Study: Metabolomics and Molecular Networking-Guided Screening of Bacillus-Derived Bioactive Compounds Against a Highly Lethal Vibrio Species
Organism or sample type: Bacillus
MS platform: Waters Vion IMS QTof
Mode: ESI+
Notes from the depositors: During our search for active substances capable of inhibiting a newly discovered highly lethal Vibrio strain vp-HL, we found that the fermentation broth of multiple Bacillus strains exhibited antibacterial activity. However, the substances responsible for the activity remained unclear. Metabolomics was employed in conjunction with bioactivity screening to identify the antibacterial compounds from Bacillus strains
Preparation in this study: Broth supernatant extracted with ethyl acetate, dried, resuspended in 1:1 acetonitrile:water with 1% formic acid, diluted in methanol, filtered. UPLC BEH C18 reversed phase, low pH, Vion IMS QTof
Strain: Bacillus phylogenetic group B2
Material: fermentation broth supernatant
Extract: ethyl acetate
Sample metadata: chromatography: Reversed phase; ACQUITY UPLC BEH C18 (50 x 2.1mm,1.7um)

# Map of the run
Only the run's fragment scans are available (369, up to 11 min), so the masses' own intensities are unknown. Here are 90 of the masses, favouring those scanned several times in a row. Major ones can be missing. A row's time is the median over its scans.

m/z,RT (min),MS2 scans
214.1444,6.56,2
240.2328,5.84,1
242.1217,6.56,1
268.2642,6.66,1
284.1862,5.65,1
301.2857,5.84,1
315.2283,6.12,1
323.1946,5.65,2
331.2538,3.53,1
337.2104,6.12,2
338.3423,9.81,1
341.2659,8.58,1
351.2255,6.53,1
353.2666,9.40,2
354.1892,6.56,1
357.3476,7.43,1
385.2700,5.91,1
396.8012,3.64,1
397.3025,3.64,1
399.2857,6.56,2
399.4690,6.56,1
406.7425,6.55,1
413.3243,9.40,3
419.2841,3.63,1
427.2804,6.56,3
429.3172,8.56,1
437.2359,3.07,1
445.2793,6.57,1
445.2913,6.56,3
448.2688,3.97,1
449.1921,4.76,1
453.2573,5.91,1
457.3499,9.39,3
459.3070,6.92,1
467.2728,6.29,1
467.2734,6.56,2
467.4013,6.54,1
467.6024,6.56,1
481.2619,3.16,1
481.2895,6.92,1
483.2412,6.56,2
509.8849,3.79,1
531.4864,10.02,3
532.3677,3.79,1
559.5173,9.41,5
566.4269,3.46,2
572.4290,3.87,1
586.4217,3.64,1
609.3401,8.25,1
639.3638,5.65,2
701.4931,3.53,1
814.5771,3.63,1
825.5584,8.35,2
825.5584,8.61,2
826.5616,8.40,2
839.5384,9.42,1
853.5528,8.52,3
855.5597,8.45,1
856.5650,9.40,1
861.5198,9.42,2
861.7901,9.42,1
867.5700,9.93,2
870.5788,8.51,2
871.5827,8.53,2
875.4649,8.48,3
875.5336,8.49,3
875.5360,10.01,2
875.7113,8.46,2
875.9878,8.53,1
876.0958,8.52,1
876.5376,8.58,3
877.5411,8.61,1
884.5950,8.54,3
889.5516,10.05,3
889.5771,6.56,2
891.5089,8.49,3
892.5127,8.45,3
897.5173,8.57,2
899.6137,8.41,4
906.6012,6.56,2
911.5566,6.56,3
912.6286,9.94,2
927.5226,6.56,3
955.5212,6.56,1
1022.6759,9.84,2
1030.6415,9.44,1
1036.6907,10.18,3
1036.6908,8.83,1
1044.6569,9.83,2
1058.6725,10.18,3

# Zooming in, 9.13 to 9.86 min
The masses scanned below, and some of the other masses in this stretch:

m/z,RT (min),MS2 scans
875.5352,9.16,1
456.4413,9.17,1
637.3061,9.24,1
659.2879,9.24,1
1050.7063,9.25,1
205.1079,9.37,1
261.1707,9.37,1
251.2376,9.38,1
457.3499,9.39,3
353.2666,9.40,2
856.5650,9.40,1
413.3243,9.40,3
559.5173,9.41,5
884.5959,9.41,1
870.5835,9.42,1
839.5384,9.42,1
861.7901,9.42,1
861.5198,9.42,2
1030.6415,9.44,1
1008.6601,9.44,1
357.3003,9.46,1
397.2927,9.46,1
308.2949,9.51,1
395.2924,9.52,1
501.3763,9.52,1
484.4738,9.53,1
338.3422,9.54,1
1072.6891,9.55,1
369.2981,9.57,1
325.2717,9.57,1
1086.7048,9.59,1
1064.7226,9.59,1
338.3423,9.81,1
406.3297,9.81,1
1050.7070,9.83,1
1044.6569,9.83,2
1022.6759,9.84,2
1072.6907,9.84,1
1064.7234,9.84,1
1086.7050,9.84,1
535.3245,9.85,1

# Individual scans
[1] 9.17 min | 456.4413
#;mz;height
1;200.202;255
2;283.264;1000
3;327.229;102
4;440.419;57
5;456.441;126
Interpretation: The ion is C28H58NO3+. Estimated probability 0.95.
Annotated peaks: 456.441 = C28H58NO3+ precursor | 283.264 = C18H35O2+ (C10H23NO lost)

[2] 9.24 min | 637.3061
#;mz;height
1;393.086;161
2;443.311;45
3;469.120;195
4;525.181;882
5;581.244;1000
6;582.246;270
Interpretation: Precursor loses C4H8 to 581.244. Ranked ion formulas (unconfirmed): C29H49O15+, score 0.66. If right, neutral C29H48O15, [M+H]+. If C29H49O15+: fragment formulas: 581.244 C25H41O15+, 525.181 C21H33O15+, 469.120 C17H25O15+, 393.086 C11H21O15+.

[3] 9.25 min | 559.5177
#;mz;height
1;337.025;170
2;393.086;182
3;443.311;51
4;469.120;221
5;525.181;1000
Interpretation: Ion formula probably C34H68N2NaO2+. Another ion of the same compound would help confirm this. Much of the strong signal is not assigned to this ion.

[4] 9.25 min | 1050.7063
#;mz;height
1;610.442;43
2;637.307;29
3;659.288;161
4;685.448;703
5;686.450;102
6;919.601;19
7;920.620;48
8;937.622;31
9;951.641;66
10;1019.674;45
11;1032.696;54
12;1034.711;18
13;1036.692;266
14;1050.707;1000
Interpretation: Ion C54H96N7O13+, likely [M+H]+ of C54H95N7O13; structure open. Estimated probability 0.82.
Possible structures for C54H95N7O13 [M+H]+ (probability): CCC(C)CCCCCCCCC1CC(=O)NC(CCC(=O)OC)C(=O)NC(CC(C)C)C(=O)NC(CC(C)C)C(=O)NC(C(C)C)C(=O)NC(CC(=O)OC)C(=O)NC(CC(C)C)C(=O)NC(C(C)C)C(=O)O1 0.06 | CCC(C)CCCCCCCCC1CC(=O)NC(CCC(=O)OC)C(=O)NC(CC(C)C)C(=O)NC(CC(C)C)C(=O)NC(C(C)C)C(=O)NC(CC(=O)O)C(=O)NC(CC(C)C)C(=O)NC(CC(C)C)C(=O)O1 0.05 | not listed 0.89
Annotated peaks: 1050.707 = C54H96N7O13+ precursor | 1036.692 = C53H94N7O13+ (CH2 lost) | 1032.696 = C54H94N7O12+ (H2O lost) | 951.641 = C49H87N6O12+ (C5H9NO lost) | 659.288 = C27H43N6O13+

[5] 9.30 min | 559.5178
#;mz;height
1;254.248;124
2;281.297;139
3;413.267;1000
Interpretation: Ion formula probably C34H68N2NaO2+. Another ion of the same compound would help confirm this. Much of the strong signal is not assigned to this ion.

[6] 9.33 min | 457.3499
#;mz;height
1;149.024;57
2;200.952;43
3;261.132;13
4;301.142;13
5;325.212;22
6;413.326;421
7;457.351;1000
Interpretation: Ion formula probably C24H50NaO6+.

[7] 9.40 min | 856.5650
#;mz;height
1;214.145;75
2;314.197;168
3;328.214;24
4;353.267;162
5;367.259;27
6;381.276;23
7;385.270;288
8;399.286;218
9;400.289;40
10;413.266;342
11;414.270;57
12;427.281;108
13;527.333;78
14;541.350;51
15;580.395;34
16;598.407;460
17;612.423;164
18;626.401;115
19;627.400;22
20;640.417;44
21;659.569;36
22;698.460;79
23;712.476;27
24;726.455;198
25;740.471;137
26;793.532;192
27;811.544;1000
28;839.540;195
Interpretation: Ion formula probably C44H74N9O8+. Estimated probability 0.57.
Annotated peaks: 839.540 = C44H71N8O8+ (NH3 lost) | 811.544 = C43H71N8O7+ (CH3NO lost) | 793.532 = C43H69N8O6+ (CH5NO2 lost) | 740.471 = C39H62N7O7+ (C5H12N2O lost) | 214.145 = C11H20NO3+

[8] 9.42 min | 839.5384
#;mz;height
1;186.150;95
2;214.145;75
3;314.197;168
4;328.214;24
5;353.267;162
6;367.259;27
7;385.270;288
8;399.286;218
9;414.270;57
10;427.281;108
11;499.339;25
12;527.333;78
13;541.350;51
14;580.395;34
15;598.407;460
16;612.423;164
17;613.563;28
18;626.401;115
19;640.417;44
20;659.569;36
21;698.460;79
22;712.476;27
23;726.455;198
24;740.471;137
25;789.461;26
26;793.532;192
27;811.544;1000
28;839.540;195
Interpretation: Ion formula probably C44H71N8O8+. Estimated probability 0.57.
Annotated peaks: 839.540 = C44H71N8O8+ precursor | 811.544 = C43H71N8O7+ (CO lost) | 793.532 = C43H69N8O6+ (CH2O2 lost) | 740.471 = C39H62N7O7+ (C5H9NO lost) | 626.401 = C33H52N7O5+ | 414.270 = C19H36N5O5+ | 214.145 = C11H20NO3+ | 186.150 = C10H20NO2+

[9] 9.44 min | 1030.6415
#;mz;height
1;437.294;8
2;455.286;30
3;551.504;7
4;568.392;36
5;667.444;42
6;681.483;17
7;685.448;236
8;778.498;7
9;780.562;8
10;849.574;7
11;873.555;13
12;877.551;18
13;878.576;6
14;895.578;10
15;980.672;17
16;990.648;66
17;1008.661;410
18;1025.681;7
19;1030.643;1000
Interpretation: Ion formula probably C51H89N7NaO13+. Another ion of the same compound would help confirm this.

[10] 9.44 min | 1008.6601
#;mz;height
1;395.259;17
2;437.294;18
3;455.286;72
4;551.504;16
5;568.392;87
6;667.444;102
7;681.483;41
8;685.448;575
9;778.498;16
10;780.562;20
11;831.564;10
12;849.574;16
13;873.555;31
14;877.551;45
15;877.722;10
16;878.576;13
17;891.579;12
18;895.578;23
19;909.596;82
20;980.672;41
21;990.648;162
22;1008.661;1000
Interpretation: Ion C51H90N7O13+, likely [M+H]+ of C51H89N7O13; structure open. Estimated probability 0.84.
Possible structures for C51H89N7O13 [M+H]+ (probability): Surfactin A, CC(C)CCCCCCCC1CC(=O)NC(CCC(=O)O)C(=O)NC(CC(C)C)C(=O)NC(CC(C)C)C(=O)NC(C(C)C)C(=O)NC(CC(=O)O)C(=O)NC(CC(C)C)C(=O)NC(CC(C)C)C(=O)O1 0.15 | CCC(C)CCCCCCC1CC(=O)NC(CCC(=O)O)C(=O)NC(CC(C)C)C(=O)NC(CC(C)C)C(=O)NC(C(C)C)C(=O)NC(CC(=O)O)C(=O)NC(CC(C)C)C(=O)NC(CC(C)C)C(=O)O1 0.05 | not listed 0.80
Annotated peaks: 1008.661 = C51H90N7O13+ precursor | 990.648 = C51H88N7O12+ (H2O lost) | 877.551 = C46H77N4O12+ (C5H13N3O lost) | 568.392 = C25H54N5O9+

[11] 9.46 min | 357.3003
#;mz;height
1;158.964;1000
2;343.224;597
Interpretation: Ion formula probably C21H41O4+. This scan alone may not settle the call. Much of the strong signal is not assigned to this ion.

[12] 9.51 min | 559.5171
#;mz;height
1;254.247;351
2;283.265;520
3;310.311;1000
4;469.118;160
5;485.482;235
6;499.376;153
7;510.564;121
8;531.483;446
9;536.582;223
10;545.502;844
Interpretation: Ranked ion formulas (unconfirmed): C36H67N2O2+, score 0.29.

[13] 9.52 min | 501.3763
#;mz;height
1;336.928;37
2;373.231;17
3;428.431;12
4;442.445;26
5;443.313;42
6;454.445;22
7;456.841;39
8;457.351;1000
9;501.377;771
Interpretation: Ion formula probably C26H54NaO7+. Estimated probability 0.76.
Possible structures for C26H54O7 [M+Na]+ (probability): 3,6,9,12,15,18-Hexaoxadotriacontan-1-ol, CCCCCCCCCCCCCCOCCOCCOCCOCCOCCOCCO 0.43 | CCCCCCCCCCCCOCC(C)OCC(C)OCCOCCOCCOCCO 0.04 | not listed 0.53

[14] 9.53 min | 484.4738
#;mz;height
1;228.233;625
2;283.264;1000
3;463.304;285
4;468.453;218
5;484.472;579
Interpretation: Ion formula probably C30H62NO3+. Estimated probability 0.57.
Annotated peaks: 484.472 = C30H62NO3+ precursor | 283.264 = C18H35O2+ | 228.233 = C14H30NO+

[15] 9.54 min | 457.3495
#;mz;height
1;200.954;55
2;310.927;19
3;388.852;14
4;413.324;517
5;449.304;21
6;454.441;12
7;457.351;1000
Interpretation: Ion formula probably C24H50NaO6+. This scan alone may not settle the call. Estimated probability 0.90.
Possible structures for C24H50O6 [M+Na]+ (probability): CCCCCCCCCCCCCCOCCOCCOCCOCCOCCO 0.31 | CCCCCCCCCCCCOCC(C)OCC(C)OCCOCCOCCO 0.03 | not listed 0.66

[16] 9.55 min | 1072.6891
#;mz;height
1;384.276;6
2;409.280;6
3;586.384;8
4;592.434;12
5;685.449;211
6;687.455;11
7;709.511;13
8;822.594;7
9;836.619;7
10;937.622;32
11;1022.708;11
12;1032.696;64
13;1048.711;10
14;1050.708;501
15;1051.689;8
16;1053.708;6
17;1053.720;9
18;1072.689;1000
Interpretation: The ion is C54H95N7NaO13+. Another ion of the same compound would help confirm this.

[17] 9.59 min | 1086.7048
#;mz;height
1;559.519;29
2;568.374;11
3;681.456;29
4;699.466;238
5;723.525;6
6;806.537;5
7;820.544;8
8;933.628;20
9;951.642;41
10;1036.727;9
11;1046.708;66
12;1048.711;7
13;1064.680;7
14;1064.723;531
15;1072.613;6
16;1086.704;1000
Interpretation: Ion formula probably C55H97N7NaO13+. Another ion of the same compound would help confirm this.

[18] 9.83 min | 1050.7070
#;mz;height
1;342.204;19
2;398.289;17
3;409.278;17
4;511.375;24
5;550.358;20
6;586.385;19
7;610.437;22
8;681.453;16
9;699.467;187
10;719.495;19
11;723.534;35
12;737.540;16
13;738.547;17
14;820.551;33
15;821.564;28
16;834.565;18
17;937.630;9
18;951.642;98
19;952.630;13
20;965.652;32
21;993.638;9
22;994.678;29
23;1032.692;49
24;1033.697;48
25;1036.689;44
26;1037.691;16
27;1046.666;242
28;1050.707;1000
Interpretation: Ion formula probably C54H96N7O13+. Estimated probability 0.59.
Annotated peaks: 1050.707 = C54H96N7O13+ precursor | 1036.689 = C53H94N7O13+ (CH2 lost) | 1032.692 = C54H94N7O12+ (H2O lost) | 994.678 = C51H92N7O12+ (C3H4O lost) | 965.652 = C50H89N6O12+ (C4H7NO lost) | 952.630 = C48H86N7O12+ (C6H10O lost) | 951.642 = C49H87N6O12+ (C5H9NO lost) | 610.437 = C28H60N5O9+ | 586.385 = C33H52N3O6+

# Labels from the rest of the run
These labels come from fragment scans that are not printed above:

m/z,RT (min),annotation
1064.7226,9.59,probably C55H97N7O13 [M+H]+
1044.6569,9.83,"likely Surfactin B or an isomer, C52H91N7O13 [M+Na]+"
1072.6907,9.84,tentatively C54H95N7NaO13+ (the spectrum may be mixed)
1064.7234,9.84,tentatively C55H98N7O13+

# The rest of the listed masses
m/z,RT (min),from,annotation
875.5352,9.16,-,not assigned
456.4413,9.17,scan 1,C28H58NO3+
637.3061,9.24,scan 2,not assigned
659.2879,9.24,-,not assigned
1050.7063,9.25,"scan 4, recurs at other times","probably C54H95N7O13 [M+H]+ (perhaps background, or a peak's tail)"
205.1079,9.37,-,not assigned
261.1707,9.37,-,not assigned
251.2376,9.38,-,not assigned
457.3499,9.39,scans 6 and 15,"tentatively C24H50NaO6+, in a PEG-type series, so probably a contaminant"
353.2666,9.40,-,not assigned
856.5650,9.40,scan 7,tentatively C44H74N9O8+
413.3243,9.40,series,"probably an ethoxylated polymer, one of a series 44.026 Da apart in neutral mass"
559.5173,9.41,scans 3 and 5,tentatively C34H68N2NaO2+ (the spectrum may be mixed)
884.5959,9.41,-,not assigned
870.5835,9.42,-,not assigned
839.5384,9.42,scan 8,tentatively C44H71N8O8+
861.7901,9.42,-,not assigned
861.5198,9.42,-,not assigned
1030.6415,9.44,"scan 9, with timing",probably [M+Na]+ of the molecule that gives 1008.6601 (C51H89N7O13)
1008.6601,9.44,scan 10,probably C51H89N7O13 [M+H]+
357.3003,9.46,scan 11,tentatively C21H41O4+ (the spectrum may be mixed)
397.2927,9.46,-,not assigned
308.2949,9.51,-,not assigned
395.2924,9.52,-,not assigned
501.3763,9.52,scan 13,"tentatively C26H54NaO7+, in a PEG-type series, so probably a contaminant"
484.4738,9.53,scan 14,tentatively C30H62NO3+
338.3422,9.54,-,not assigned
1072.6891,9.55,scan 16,probably C54H95N7NaO13+
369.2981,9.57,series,"probably an ethoxylated polymer, one of a series 44.026 Da apart in neutral mass"
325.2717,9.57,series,"probably an ethoxylated polymer, one of a series 44.026 Da apart in neutral mass"
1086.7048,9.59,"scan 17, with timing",probably [M+Na]+ of the molecule that gives 1064.7226 (C55H97N7O13)
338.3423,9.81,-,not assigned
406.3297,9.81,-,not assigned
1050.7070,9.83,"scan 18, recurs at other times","tentatively C54H96N7O13+ (perhaps background, or a peak's tail)"
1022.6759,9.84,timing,probably [M+H]+ of the molecule that gives 1044.6569 (likely Surfactin B or an isomer)
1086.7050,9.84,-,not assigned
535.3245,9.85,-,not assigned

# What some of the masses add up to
- At 9.44 min, 2 masses probably come from one molecule, C51H89N7O13: 1008.6601 [M+H]+ and 1030.6415 [M+Na]+.
- At 9.59 min, 2 masses probably come from one molecule, C55H97N7O13: 1064.7226 [M+H]+ and 1086.7048 [M+Na]+.
- At 9.83 min, 2 masses probably come from one molecule, likely Surfactin B or an isomer (C52H91N7O13): 1044.6569 [M+Na]+ and 1022.6759 [M+H]+.